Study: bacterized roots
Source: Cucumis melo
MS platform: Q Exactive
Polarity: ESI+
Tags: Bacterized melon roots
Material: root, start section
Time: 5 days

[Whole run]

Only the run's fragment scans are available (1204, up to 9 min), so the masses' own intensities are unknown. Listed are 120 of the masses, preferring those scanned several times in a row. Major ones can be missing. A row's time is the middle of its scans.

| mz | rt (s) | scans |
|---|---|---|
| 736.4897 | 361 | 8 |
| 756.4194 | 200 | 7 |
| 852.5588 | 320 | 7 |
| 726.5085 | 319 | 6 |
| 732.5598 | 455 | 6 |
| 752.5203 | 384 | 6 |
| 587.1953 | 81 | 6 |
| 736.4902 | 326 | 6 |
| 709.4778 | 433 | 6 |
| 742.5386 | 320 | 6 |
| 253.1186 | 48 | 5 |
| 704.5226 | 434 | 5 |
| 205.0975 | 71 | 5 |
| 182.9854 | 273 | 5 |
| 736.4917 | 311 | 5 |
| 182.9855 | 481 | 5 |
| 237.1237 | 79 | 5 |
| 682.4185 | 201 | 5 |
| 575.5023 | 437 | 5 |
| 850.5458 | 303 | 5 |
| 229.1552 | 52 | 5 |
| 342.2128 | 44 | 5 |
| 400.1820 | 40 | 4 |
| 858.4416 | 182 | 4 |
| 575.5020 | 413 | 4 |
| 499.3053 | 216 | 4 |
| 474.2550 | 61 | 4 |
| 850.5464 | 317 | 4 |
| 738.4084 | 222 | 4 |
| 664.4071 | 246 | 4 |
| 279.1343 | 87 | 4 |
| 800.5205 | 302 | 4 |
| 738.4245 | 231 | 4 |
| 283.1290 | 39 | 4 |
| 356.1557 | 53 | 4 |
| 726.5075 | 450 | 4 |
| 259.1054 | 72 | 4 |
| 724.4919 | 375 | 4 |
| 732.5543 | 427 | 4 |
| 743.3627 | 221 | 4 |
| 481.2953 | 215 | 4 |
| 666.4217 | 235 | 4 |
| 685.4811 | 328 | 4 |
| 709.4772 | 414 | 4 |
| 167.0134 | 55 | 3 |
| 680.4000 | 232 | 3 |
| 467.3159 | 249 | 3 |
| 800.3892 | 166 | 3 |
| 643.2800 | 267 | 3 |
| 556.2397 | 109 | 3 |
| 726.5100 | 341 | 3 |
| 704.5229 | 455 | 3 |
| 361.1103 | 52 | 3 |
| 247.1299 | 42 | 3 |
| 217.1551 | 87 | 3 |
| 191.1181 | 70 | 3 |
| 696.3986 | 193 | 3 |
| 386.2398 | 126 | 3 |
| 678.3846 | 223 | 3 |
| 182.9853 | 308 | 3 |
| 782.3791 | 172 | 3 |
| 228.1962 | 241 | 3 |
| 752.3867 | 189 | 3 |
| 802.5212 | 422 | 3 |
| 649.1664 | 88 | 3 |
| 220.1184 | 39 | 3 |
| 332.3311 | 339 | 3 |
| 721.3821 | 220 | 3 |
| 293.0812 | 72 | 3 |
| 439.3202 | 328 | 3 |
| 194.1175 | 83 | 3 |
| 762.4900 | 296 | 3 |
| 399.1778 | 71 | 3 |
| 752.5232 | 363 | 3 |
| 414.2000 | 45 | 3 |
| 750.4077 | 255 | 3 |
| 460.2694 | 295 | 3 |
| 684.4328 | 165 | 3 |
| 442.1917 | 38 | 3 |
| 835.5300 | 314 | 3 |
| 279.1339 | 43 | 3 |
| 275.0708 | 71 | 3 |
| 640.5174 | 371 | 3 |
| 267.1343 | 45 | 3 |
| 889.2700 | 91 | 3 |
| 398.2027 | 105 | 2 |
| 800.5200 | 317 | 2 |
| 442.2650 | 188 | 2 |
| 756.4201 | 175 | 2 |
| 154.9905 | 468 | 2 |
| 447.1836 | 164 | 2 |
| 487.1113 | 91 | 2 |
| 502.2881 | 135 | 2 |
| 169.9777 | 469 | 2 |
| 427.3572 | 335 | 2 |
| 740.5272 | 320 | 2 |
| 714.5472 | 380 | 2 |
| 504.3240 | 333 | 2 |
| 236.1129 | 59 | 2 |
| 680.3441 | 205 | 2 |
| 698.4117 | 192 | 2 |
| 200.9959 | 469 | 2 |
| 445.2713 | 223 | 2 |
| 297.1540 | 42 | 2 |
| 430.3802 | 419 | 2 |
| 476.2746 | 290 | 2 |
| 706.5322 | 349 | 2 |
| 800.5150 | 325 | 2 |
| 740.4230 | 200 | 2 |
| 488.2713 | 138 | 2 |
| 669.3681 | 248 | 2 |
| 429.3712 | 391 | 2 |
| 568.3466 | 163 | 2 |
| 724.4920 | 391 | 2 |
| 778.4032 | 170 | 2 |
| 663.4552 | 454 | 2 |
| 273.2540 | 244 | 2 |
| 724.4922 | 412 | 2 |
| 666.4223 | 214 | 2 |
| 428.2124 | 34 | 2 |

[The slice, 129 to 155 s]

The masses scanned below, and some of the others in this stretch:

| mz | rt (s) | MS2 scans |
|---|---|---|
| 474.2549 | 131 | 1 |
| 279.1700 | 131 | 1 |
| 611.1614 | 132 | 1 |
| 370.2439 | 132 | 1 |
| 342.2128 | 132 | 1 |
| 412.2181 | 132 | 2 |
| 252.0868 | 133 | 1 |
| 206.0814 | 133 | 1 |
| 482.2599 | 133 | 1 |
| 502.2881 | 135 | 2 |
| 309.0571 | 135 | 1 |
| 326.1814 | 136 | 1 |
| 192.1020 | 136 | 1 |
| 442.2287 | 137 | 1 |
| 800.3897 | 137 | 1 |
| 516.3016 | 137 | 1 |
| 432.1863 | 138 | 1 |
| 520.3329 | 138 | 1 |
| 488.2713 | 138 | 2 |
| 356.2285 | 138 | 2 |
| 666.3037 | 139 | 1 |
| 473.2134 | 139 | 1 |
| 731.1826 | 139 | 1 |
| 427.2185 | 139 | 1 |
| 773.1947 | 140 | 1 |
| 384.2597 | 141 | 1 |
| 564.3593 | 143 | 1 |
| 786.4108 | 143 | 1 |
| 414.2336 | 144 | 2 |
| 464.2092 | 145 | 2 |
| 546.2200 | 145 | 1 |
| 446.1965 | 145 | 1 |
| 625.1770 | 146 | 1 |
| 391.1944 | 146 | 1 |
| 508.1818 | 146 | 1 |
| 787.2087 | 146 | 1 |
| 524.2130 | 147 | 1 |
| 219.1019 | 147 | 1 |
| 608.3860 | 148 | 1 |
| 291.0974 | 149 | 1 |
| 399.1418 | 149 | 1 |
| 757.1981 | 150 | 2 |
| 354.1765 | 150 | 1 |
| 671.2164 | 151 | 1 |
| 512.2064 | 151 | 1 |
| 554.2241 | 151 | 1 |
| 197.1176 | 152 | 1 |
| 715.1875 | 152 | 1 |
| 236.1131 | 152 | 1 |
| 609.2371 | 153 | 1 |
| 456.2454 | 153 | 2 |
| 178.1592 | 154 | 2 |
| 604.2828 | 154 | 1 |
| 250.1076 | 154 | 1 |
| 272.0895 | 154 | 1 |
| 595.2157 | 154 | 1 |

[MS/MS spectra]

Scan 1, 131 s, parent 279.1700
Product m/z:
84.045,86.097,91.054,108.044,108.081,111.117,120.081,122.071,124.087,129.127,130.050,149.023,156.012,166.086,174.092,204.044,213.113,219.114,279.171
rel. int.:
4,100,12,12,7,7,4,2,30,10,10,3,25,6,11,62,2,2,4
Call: Ion C15H23N2O3+, likely [M+H]+ of C15H22N2O3; structure open. Estimated probability 0.95.
Ranked candidates for C15H22N2O3 [M+H]+: H-Ile-Phe, CCC(C)C(N)C(=O)NC(Cc1ccccc1)C(=O)O 0.16 | H-Leu-Phe-OH, CC(C)CC(N)C(=O)NC(Cc1ccccc1)C(=O)O 0.12 | other 0.72
Annotated peaks: m/z 86.097 C5H12N+ | m/z 91.054 C7H7+ | m/z 108.044 C6H6NO+ | m/z 108.081 C7H10N+ | m/z 111.117 C8H15+ | m/z 129.127 C8H17O+ | m/z 130.050 C5H8NO3+ | m/z 166.086 C9H12NO2+ | m/z 174.092 C11H12NO+ | m/z 279.171 C15H23N2O3+ precursor

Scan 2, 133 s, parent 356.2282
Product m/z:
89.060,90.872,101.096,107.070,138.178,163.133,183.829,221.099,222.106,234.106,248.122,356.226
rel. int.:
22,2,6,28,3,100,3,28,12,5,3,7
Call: Tentative composition C15H34NO8+. Estimated probability 0.70.
Annotated peaks: m/z 89.060 C4H9O2+ | m/z 101.096 C6H13O+ | m/z 107.070 C4H11O3+ | m/z 163.133 C8H19O3+ | m/z 356.226 C15H34NO8+ precursor

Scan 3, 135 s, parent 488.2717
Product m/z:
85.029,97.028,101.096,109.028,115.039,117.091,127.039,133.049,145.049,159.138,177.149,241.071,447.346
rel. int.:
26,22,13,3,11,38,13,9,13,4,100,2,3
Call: Tentative composition C20H42NO12+. Estimated probability 0.70.
Annotated peaks: m/z 85.029 C4H5O2+ | m/z 97.028 C5H5O2+ | m/z 101.096 C6H13O+ | m/z 115.039 C5H7O3+ | m/z 117.091 C6H13O2+ | m/z 127.039 C6H7O3+ | m/z 133.049 C5H9O4+ | m/z 145.049 C6H9O4+ | m/z 177.149 C9H21O3+

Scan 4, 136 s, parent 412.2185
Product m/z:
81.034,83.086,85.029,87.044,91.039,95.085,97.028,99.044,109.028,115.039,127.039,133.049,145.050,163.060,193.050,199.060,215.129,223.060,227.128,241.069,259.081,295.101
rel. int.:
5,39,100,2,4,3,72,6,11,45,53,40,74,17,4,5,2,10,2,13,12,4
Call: Likely 3-Hexenylvicianoside, CCC=CCCOC1OC(COC2OCC(O)C(O)C2O)C(O)C(O)C1O or a close isomer (C17H30O10, [M+NH4]+). Estimated probability 0.75.
Ranked candidates for C17H30O10 [M+NH4]+: 3-Hexenylvicianoside, CCC=CCCOC1OC(COC2OCC(O)C(O)C2O)C(O)C(O)C1O 0.40 | CCC=CCCOC1OC(COC2OC(CO)C(O)C2O)C(O)C(O)C1O 0.09 | CCC=CCCOC1OC(COC2OCC(O)(CO)C2O)C(O)C(O)C1O 0.04 | other 0.47
Annotated peaks: m/z 81.034 C5H5O+ | m/z 83.086 C6H11+ | m/z 85.029 C4H5O2+ | m/z 91.039 C3H7O3+ | m/z 97.028 C5H5O2+ | m/z 99.044 C5H7O2+ | m/z 109.028 C6H5O2+ | m/z 115.039 C5H7O3+ | m/z 127.039 C6H7O3+ | m/z 133.049 C5H9O4+ | m/z 145.050 C6H9O4+ | m/z 163.060 C6H11O5+ | m/z 193.050 C10H9O4+ | m/z 199.060 C9H11O5+ | m/z 223.060 C11H11O5+

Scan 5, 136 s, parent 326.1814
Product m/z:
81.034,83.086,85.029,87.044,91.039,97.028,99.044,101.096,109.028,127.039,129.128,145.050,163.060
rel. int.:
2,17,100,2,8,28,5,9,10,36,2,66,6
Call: Ion C13H28NO8+, likely [M+NH4]+ of C13H24O8; structure open. Estimated probability 0.98.
Annotated peaks: m/z 83.086 C6H11+ | m/z 85.029 C4H5O2+ | m/z 91.039 C3H7O3+ | m/z 97.028 C5H5O2+ | m/z 99.044 C5H7O2+ | m/z 101.096 C6H13O+ | m/z 109.028 C6H5O2+ | m/z 127.039 C6H7O3+ | m/z 145.050 C6H9O4+ | m/z 163.060 C6H11O5+

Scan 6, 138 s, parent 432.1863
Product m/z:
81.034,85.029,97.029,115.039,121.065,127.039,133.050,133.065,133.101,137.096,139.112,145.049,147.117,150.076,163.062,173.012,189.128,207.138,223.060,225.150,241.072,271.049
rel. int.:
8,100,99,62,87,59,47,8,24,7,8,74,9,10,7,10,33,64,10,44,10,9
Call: Ion C19H30NO10+, likely [M+NH4]+ of C19H26O10; structure open. Estimated probability 0.96.
Ranked candidates for C19H26O10 [M+NH4]+: Ptelatoside A, C=Cc1ccc(OC2OC(COC3OCC(O)C(O)C3O)C(O)C(O)C2O)cc1 0.18 | C=Cc1ccc(OC2OC(COC3OCC(O)(CO)C3O)C(O)C(O)C2O)cc1 0.10 | other 0.72
Annotated peaks: m/z 81.034 C5H5O+ | m/z 85.029 C4H5O2+ | m/z 97.029 C5H5O2+ | m/z 115.039 C5H7O3+ | m/z 121.065 C8H9O+ | m/z 127.039 C6H7O3+ | m/z 133.050 C5H9O4+ | m/z 133.065 C9H9O+ | m/z 133.101 C10H13+ | m/z 137.096 C9H13O+ | m/z 139.112 C9H15O+ | m/z 145.049 C6H9O4+ | m/z 147.117 C11H15+ | m/z 150.076 C5H12NO4+ | m/z 189.128 C13H17O+ | m/z 207.138 C13H19O2+ | m/z 223.060 C11H11O5+ | m/z 241.072 C11H13O6+

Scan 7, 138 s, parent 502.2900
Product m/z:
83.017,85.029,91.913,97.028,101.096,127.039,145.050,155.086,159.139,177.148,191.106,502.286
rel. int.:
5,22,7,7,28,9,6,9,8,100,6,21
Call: By mass alone: 155.086 C12H11+, 101.096 C6H13O+, 97.028 C5H5O2+, 85.029 C4H5O2+.

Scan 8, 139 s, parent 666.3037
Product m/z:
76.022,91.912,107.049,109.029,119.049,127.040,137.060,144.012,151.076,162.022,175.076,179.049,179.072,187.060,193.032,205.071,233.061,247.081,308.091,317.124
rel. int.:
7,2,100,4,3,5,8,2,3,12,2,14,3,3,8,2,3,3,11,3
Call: By mass alone: 127.040 C6H7O3+, 107.049 C7H7O+.

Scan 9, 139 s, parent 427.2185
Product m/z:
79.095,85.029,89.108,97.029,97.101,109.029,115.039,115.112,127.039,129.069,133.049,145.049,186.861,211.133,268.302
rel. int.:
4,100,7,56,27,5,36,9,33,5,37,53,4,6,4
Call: Ion C18H35O11+, likely [M+H]+ of C18H34O11; structure open. Estimated probability 0.97.
Annotated peaks: m/z 85.029 C4H5O2+ | m/z 97.029 C5H5O2+ | m/z 97.101 C7H13+ | m/z 109.029 C6H5O2+ | m/z 115.039 C5H7O3+ | m/z 115.112 C7H15O+ | m/z 127.039 C6H7O3+ | m/z 133.049 C5H9O4+ | m/z 145.049 C6H9O4+ | m/z 211.133 C12H19O3+

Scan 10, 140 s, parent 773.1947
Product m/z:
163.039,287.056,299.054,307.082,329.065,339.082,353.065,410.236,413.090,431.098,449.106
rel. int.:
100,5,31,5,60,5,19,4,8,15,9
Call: Ion C36H37O19+, likely [M+H]+ of C36H36O19; structure open. Estimated probability 0.98. Likely class: Flavonoids.
Ranked candidates for C36H36O19 [M+H]+: O=C(C=Cc1ccc(O)c(O)c1)OCC1OC(OC2C(c3c(O)cc4oc(-c5ccc(O)c(O)c5)cc(=O)c4c3O)OC(CO)C(O)C2O)C(O)C(O)C1O (in silico) 0.14 | O=C(C=Cc1ccc(O)c(O)c1)OCC1OC(Oc2cc3oc(-c4ccc(O)c(O)c4)cc(=O)c3c(O)c2C2OC(CO)C(O)C(O)C2O)C(O)C(O)C1O (in silico) 0.06 | other 0.80
Annotated peaks: m/z 163.039 C9H7O3+ | m/z 287.056 C15H11O6+ | m/z 299.054 C16H11O6+ | m/z 307.082 C15H15O7+ | m/z 329.065 C17H13O7+ | m/z 353.065 C19H13O7+ | m/z 431.098 C21H19O10+ | m/z 449.106 C21H21O11+

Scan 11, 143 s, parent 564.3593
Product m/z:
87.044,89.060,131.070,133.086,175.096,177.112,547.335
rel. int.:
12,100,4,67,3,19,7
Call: [M+NH4]+ of dodecaethylene glycol (C24H50O13); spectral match. OCCOCCOCCOCCOCCOCCOCCOCCOCCOCCOCCOCCO.
Annotated peaks: m/z 87.044 C4H7O2+ | m/z 89.060 C4H9O2+ (piece *CCOCCO) | m/z 131.070 C6H11O3+ | m/z 133.086 C6H13O3+ (piece *CCOCCOCCO) | m/z 175.096 C8H15O4+ | m/z 177.112 C8H17O4+ (piece *CCOCCOCCOCCO) | m/z 547.335 C24H51O13+ (loss of NH3)

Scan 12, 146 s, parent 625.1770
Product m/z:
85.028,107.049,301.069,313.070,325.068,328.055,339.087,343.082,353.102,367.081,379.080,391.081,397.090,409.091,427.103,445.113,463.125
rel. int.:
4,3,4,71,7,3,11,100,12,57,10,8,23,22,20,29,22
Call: The ion is C28H33O16+. Estimated probability 1.00. Likely class: Flavonoids.
Annotated peaks: m/z 313.070 C17H13O6+ | m/z 339.087 C19H15O6+ | m/z 343.082 C18H15O7+ | m/z 353.102 C20H17O6+ | m/z 367.081 C20H15O7+ | m/z 397.090 C21H17O8+ | m/z 427.103 C22H19O9+ | m/z 445.113 C22H21O10+ | m/z 463.125 C22H23O11+

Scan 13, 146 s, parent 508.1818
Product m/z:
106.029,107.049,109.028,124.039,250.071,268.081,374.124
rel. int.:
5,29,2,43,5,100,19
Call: Tentative composition C24H30NO11+. Estimated probability 0.85.
Annotated peaks: m/z 106.029 C6H4NO+ | m/z 107.049 C7H7O+ | m/z 124.039 C6H6NO2+ | m/z 250.071 C12H12NO5+ | m/z 268.081 C12H14NO6+ | m/z 374.124 C19H20NO7+

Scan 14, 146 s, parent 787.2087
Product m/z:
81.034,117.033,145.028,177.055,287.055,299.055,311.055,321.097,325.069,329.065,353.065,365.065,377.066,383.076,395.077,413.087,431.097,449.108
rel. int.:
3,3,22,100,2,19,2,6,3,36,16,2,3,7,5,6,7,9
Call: [M+H]+ of C37H38O19: COc1cc(C=CC(=O)OCC2OC(OC3C(c4c(O)cc5oc(-c6ccc(O)c(O)c6)cc(=O)c5c4O)OC(CO)C(O)C3O)C(O)C(O)C2O)ccc1O, or an isomer much like it. Estimated probability 0.99. Likely class: Flavonoids.
Ranked candidates for C37H38O19 [M+H]+: COc1cc(C=CC(=O)OCC2OC(OC3C(c4c(O)cc5oc(-c6ccc(O)c(O)c6)cc(=O)c5c4O)OC(CO)C(O)C3O)C(O)C(O)C2O)ccc1O 0.19 | 7-O-(6-feruoylglucosyl)isoorientin, COc1cc(C=CC(=O)OCC2OC(Oc3cc4oc(-c5ccc(O)c(O)c5)cc(=O)c4c(O)c3C3OC(CO)C(O)C(O)C3O)C(O)C(O)C2O)ccc1O 0.08 | other 0.73
Annotated peaks: m/z 145.028 C9H5O2+ | m/z 177.055 C10H9O3+ | m/z 299.055 C16H11O6+ | m/z 321.097 C16H17O7+ | m/z 329.065 C17H13O7+ | m/z 353.065 C19H13O7+ | m/z 383.076 C20H15O8+ | m/z 395.077 C21H15O8+ | m/z 413.087 C21H17O9+ | m/z 431.097 C21H19O10+ | m/z 449.108 C21H21O11+

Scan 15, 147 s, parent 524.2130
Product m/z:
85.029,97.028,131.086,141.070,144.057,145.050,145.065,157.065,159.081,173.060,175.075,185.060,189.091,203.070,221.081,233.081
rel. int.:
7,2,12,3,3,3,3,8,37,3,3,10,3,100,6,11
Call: Ion C25H34NO11+, likely [M+NH4]+ of C25H30O11; structure open. Estimated probability 0.99.
Annotated peaks: m/z 85.029 C4H5O2+ | m/z 131.086 C10H11+ | m/z 157.065 C11H9O+ | m/z 159.081 C11H11O+ | m/z 185.060 C12H9O2+ | m/z 203.070 C12H11O3+ | m/z 221.081 C12H13O4+ | m/z 233.081 C13H13O4+

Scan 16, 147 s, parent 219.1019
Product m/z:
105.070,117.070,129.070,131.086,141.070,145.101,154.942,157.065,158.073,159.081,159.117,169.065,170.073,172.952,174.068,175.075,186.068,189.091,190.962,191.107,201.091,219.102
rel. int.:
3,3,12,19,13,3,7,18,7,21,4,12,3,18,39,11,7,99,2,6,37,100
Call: The ion is C13H15O3+. Estimated probability 1.00.
Annotated peaks: m/z 129.070 C10H9+ (loss of C3H6O3) | m/z 131.086 C10H11+ (loss of C3H4O3) | m/z 141.070 C11H9+ (loss of C2H6O3) | m/z 157.065 C11H9O+ (loss of C2H6O2) | m/z 159.081 C11H11O+ (loss of C2H4O2) | m/z 169.065 C12H9O+ | m/z 174.068 C11H10O2+• | m/z 175.075 C11H11O2+ (loss of C2H4O) | m/z 189.091 C12H13O2+ (loss of CH2O) | m/z 191.107 C12H15O2+ (loss of CO) | m/z 201.091 C13H13O2+ (loss of H2O) | m/z 219.102 C13H15O3+ precursor

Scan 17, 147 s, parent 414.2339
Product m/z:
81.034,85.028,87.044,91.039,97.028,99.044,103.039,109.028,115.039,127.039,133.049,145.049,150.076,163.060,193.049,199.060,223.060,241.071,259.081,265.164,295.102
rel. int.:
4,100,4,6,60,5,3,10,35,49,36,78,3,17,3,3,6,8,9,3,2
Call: Ion C17H36NO10+, likely [M+NH4]+ of C17H32O10; structure open. Estimated probability 1.00.
Ranked candidates for C17H32O10 [M+NH4]+: hexyl 6-O-pentopyranosylhexopyranoside, CCCCCCOC1OC(COC2OCC(O)C(O)C2O)C(O)C(O)C1O 0.42 | 1-Hexanol arabinosylglucoside, CCCCCCOC1OC(COC2OC(CO)C(O)C2O)C(O)C(O)C1O 0.09 | other 0.49
Annotated peaks: m/z 85.028 C4H5O2+ | m/z 91.039 C3H7O3+ | m/z 97.028 C5H5O2+ | m/z 99.044 C5H7O2+ | m/z 109.028 C6H5O2+ | m/z 115.039 C5H7O3+ | m/z 127.039 C6H7O3+ | m/z 133.049 C5H9O4+ | m/z 145.049 C6H9O4+ | m/z 163.060 C6H11O5+ | m/z 223.060 C11H11O5+

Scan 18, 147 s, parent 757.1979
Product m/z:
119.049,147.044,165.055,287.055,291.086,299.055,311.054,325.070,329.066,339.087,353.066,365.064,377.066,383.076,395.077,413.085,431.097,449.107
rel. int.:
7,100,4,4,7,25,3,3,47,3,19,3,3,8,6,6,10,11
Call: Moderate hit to Isoorientin-2''-O-(6'''-(E)-P-coumaroyl)-glucoside, c1cc(O)ccc1C=CC(=O)OCC1OC(OC2C(c3c(O)cc4oc(-c5ccc(O)c(O)c5)cc(=O)c4c3O)OC(CO)C(O)C2O)C(O)C(O)C1O; C36H36O18 as [M+H]+. The formula is firmer than the structure.
Annotated peaks: m/z 147.044 C9H7O2+ | m/z 165.055 C9H9O3+ | m/z 287.055 C15H11O6+ | m/z 291.086 C15H15O6+ | m/z 299.055 C16H11O6+ | m/z 329.066 C17H13O7+ | m/z 353.066 C19H13O7+ | m/z 377.066 C21H13O7+ | m/z 383.076 C20H15O8+ | m/z 413.085 C21H17O9+ | m/z 449.107 C21H21O11+

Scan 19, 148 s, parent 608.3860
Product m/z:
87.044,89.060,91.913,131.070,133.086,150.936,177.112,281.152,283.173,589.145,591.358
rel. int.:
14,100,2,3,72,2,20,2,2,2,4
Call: Formula C26H54O14, ion [M+NH4]+. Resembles HO-PEG13-OH (OCCOCCOCCOCCOCCOCCOCCOCCOCCOCCOCCOCCOCCO) but not peak for peak; possibly an isomer.
Annotated peaks: m/z 87.044 C4H7O2+ | m/z 89.060 C4H9O2+ | m/z 133.086 C6H13O3+ | m/z 177.112 C8H17O4+

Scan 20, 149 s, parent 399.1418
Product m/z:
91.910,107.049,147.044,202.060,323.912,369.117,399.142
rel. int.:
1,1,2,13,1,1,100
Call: Ion C20H24NaO7+, likely [M+Na]+ of C20H24O7; structure open. Estimated probability 0.96.
Ranked candidates for C20H24O7 [M+Na]+: COc1cc(C(O)C(CO)Oc2ccc(C=CCO)cc2OC)ccc1O 0.43 | other 0.57
Annotated peaks: m/z 107.049 C7H7O+ | m/z 147.044 C9H7O2+ | m/z 202.060 C10H11NaO3+• | m/z 399.142 C20H24NaO7+ precursor

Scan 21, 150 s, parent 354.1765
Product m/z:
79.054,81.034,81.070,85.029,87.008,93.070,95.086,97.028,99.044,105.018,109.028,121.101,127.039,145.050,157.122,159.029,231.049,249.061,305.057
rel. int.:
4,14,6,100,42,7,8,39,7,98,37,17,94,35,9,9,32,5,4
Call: Ion C14H28NO9+, likely [M+NH4]+ of C14H24O9; structure open. Estimated probability 0.99.
Ranked candidates for C14H24O9 [M+NH4]+: CC(C)CCOC1OC(COC(=O)CC(=O)O)C(O)C(O)C1O (in silico) 0.07 | CCCCCOC1OC(COC(=O)CC(=O)O)C(O)C(O)C1O (in silico) 0.05 | other 0.88
Annotated peaks: m/z 79.054 C6H7+ | m/z 81.034 C5H5O+ | m/z 81.070 C6H9+ | m/z 85.029 C4H5O2+ | m/z 87.008 C3H3O3+ | m/z 93.070 C7H9+ | m/z 95.086 C7H11+ | m/z 97.028 C5H5O2+ | m/z 99.044 C5H7O2+ | m/z 105.018 C3H5O4+ | m/z 109.028 C6H5O2+ | m/z 121.101 C9H13+ | m/z 127.039 C6H7O3+ | m/z 145.050 C6H9O4+ | m/z 157.122 C9H17O2+ | m/z 159.029 C6H7O5+

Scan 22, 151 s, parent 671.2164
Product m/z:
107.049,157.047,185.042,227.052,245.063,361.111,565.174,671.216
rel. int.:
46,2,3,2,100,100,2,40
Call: Ion C28H40NaO17+, likely [M+Na]+ of C28H40O17; structure open. Estimated probability 0.99.
Annotated peaks: m/z 107.049 C7H7O+ | m/z 245.063 C8H14NaO7+ | m/z 361.111 C13H22NaO10+ | m/z 671.216 C28H40NaO17+ precursor

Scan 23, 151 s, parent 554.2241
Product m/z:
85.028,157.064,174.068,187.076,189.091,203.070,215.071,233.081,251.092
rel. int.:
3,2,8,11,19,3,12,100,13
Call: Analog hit: Isolariciresinol 9'-O-glucoside | COc1cc(C2c3cc(O)c(OC)cc3CC(CO)C2COC2OC(CO)C(O)C(O)C2O)ccc1O | [M+NH4]+ | delta +13.9793 | +O -H2. (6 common, 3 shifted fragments) Likely C26H32O12, observed as [M+NH4]+. Reads as CH2 oxidized to a carbonyl. The link is tentative.
Annotated peaks: m/z 157.064 C11H9O+ | m/z 187.076 C12H11O2+ | m/z 189.091 C12H13O2+ | m/z 203.070 C12H11O3+ | m/z 215.071 C13H11O3+ | m/z 233.081 C13H13O4+ | m/z 251.092 C13H15O5+

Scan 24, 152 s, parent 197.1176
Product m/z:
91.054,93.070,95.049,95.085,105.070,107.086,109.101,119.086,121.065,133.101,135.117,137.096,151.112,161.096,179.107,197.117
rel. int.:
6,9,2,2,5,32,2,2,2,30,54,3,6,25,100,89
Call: Level 2: Loliolide | C11H16O3 | [M+H]+ | CC1(C)CC(O)CC2(C)OC(=O)C=C12.
Annotated peaks: m/z 91.054 C7H7+ | m/z 93.070 C7H9+ | m/z 95.049 C6H7O+ | m/z 95.085 C7H11+ | m/z 105.070 C8H9+ (loss of C3H8O3) | m/z 107.086 C8H11+ (loss of C3H6O3) | m/z 109.101 C8H13+ (loss of C3H4O3) | m/z 119.086 C9H11+ (loss of C2H6O3) | m/z 121.065 C8H9O+ (loss of C3H8O2) | m/z 133.101 C10H13+ (loss of CH2O2 + H2O) | m/z 135.117 C10H15+ (loss of CH2O3) | m/z 137.096 C9H13O+ (loss of C2H4O2) | m/z 151.112 C10H15O+ (loss of CH2O2) | m/z 161.096 C11H13O+ (loss of 2 H2O) | m/z 179.107 C11H15O2+ (loss of H2O) | m/z 197.117 C11H17O3+ precursor

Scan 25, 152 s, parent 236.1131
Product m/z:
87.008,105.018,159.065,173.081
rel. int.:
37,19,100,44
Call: Ion C9H18NO6+, likely [M+NH4]+ of C9H14O6; structure open. Estimated probability 0.99.
Ranked candidates for C9H14O6 [M+NH4]+: CCCC(OC(C)=O)OC(=O)CC(=O)O (in silico) 0.12 | triacetin, CC(=O)OCC(COC(C)=O)OC(C)=O 0.06 | other 0.82
Annotated peaks: m/z 87.008 C3H3O3+ | m/z 105.018 C3H5O4+ | m/z 159.065 C7H11O4+ (loss of C2H7NO2) | m/z 173.081 C8H13O4+ (loss of CH5NO2)

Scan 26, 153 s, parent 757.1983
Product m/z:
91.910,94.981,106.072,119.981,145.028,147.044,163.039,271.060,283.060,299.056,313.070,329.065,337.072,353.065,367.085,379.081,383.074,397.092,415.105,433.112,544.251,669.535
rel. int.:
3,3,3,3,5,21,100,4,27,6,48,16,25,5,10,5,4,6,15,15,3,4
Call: [M+H]+ of C36H36O18; a weak lead is O=C(C=Cc1ccc(O)c(O)c1)OCC1OC(OC2C(c3c(O)cc4oc(-c5ccc(O)cc5)cc(=O)c4c3O)OC(CO)C(O)C2O)C(O)C(O)C1O or something close to it. Estimated probability 0.52. Likely class: Flavonoids.
Ranked candidates for C36H36O18 [M+H]+: O=C(C=Cc1ccc(O)c(O)c1)OCC1OC(OC2C(c3c(O)cc4oc(-c5ccc(O)cc5)cc(=O)c4c3O)OC(CO)C(O)C2O)C(O)C(O)C1O 0.23 | Isovitexin 7-O-(6'''-caffeoyl)-glucopyranoside, O=C(C=Cc1ccc(O)c(O)c1)OCC1OC(Oc2cc3oc(-c4ccc(O)cc4)cc(=O)c3c(O)c2C2OC(CO)C(O)C(O)C2O)C(O)C(O)C1O 0.08 | other 0.69
Annotated peaks: m/z 145.028 C9H5O2+ | m/z 147.044 C9H7O2+ | m/z 163.039 C9H7O3+ | m/z 283.060 C16H11O5+ | m/z 299.056 C16H11O6+ | m/z 313.070 C17H13O6+ | m/z 329.065 C17H13O7+ | m/z 337.072 C19H13O6+ | m/z 353.065 C19H13O7+ | m/z 379.081 C21H15O7+ | m/z 397.092 C21H17O8+ | m/z 433.112 C21H21O10+

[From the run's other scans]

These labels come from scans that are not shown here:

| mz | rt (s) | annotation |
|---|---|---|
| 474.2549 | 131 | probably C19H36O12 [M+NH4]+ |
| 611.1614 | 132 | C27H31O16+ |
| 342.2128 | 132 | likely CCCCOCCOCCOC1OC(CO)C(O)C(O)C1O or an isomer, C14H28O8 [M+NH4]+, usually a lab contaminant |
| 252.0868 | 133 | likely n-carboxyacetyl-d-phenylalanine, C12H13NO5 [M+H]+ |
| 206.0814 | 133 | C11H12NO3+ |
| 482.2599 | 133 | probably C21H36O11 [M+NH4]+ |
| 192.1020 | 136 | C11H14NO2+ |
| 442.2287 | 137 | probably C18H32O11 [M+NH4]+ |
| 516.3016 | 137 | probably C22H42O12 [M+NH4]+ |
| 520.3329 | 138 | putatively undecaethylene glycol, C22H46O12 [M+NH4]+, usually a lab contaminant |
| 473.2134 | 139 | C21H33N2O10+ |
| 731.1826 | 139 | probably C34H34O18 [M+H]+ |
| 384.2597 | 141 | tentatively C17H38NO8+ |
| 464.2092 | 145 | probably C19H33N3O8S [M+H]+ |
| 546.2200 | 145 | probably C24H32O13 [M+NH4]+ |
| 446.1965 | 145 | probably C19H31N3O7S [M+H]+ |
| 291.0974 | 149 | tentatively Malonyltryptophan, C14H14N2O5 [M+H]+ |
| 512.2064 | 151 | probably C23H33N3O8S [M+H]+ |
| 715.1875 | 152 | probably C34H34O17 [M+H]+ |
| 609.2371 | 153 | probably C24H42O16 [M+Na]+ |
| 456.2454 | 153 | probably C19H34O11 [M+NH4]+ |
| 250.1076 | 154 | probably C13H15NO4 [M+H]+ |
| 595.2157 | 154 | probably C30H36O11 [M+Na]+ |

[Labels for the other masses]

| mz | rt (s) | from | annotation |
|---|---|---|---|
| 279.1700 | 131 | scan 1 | probably C15H22N2O3 [M+H]+ |
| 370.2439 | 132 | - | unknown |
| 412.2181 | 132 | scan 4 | likely 3-Hexenylvicianoside or an isomer, C17H30O10 [M+NH4]+ |
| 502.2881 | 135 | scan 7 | unknown |
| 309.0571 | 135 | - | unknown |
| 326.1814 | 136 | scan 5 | probably C13H24O8 [M+NH4]+ |
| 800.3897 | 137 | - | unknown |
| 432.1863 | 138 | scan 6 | probably C19H26O10 [M+NH4]+ |
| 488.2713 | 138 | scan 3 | tentatively C20H42NO12+ |
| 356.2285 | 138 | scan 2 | tentatively C15H34NO8+ |
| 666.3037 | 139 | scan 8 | unknown |
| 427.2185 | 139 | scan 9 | probably C18H34O11 [M+H]+ |
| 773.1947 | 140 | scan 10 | probably C36H36O19 [M+H]+ |
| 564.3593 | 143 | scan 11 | putatively dodecaethylene glycol, C24H50O13 [M+NH4]+, usually a lab contaminant |
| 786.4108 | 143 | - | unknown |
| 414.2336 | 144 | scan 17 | probably C17H32O10 [M+NH4]+ |
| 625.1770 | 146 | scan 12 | C28H33O16+ |
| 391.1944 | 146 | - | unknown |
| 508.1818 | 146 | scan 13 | tentatively C24H30NO11+ |
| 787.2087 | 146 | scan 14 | COc1cc(C=CC(=O)OCC2OC(OC3C(c4c(O)cc5oc(-c6ccc(O)c(O)c6)cc(=O)c5c4O)OC(CO)C(O)C3O)C(O)C(O)C2O)ccc1O or an isomer, C37H38O19 [M+H]+ |
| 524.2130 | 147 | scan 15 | probably C25H30O11 [M+NH4]+ |
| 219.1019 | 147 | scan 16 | C13H15O3+ |
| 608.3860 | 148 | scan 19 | tentatively HO-PEG13-OH or an isomer, C26H54O14 [M+NH4]+, usually a lab contaminant |
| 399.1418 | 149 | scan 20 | probably C20H24O7 [M+Na]+ |
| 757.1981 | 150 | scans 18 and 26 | tentatively Isoorientin-2''-O-(6'''-(E)-P-coumaroyl)-glucoside or an isomer, C36H36O18 [M+H]+ |
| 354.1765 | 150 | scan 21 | probably C14H24O9 [M+NH4]+ |
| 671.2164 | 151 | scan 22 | probably C28H40O17 [M+Na]+ |
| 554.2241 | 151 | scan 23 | probably C26H32O12 [M+NH4]+ |
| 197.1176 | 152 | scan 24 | putatively Loliolide, C11H16O3 [M+H]+ |
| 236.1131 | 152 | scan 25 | probably C9H14O6 [M+NH4]+ |
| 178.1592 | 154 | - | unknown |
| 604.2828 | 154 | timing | probably [M+NH4]+ of the molecule that gives 609.2371 (C24H42O16) |
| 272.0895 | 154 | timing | probably [M+Na]+ of the molecule that gives 250.1076 (C13H15NO4) |

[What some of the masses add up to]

- At 153 s, 2 masses probably come from one molecule, C24H42O16: 609.2371 [M+Na]+ and 604.2828 [M+NH4]+.
- At 154 s, 2 masses probably come from one molecule, C13H15NO4: 250.1076 [M+H]+ and 272.0895 [M+Na]+.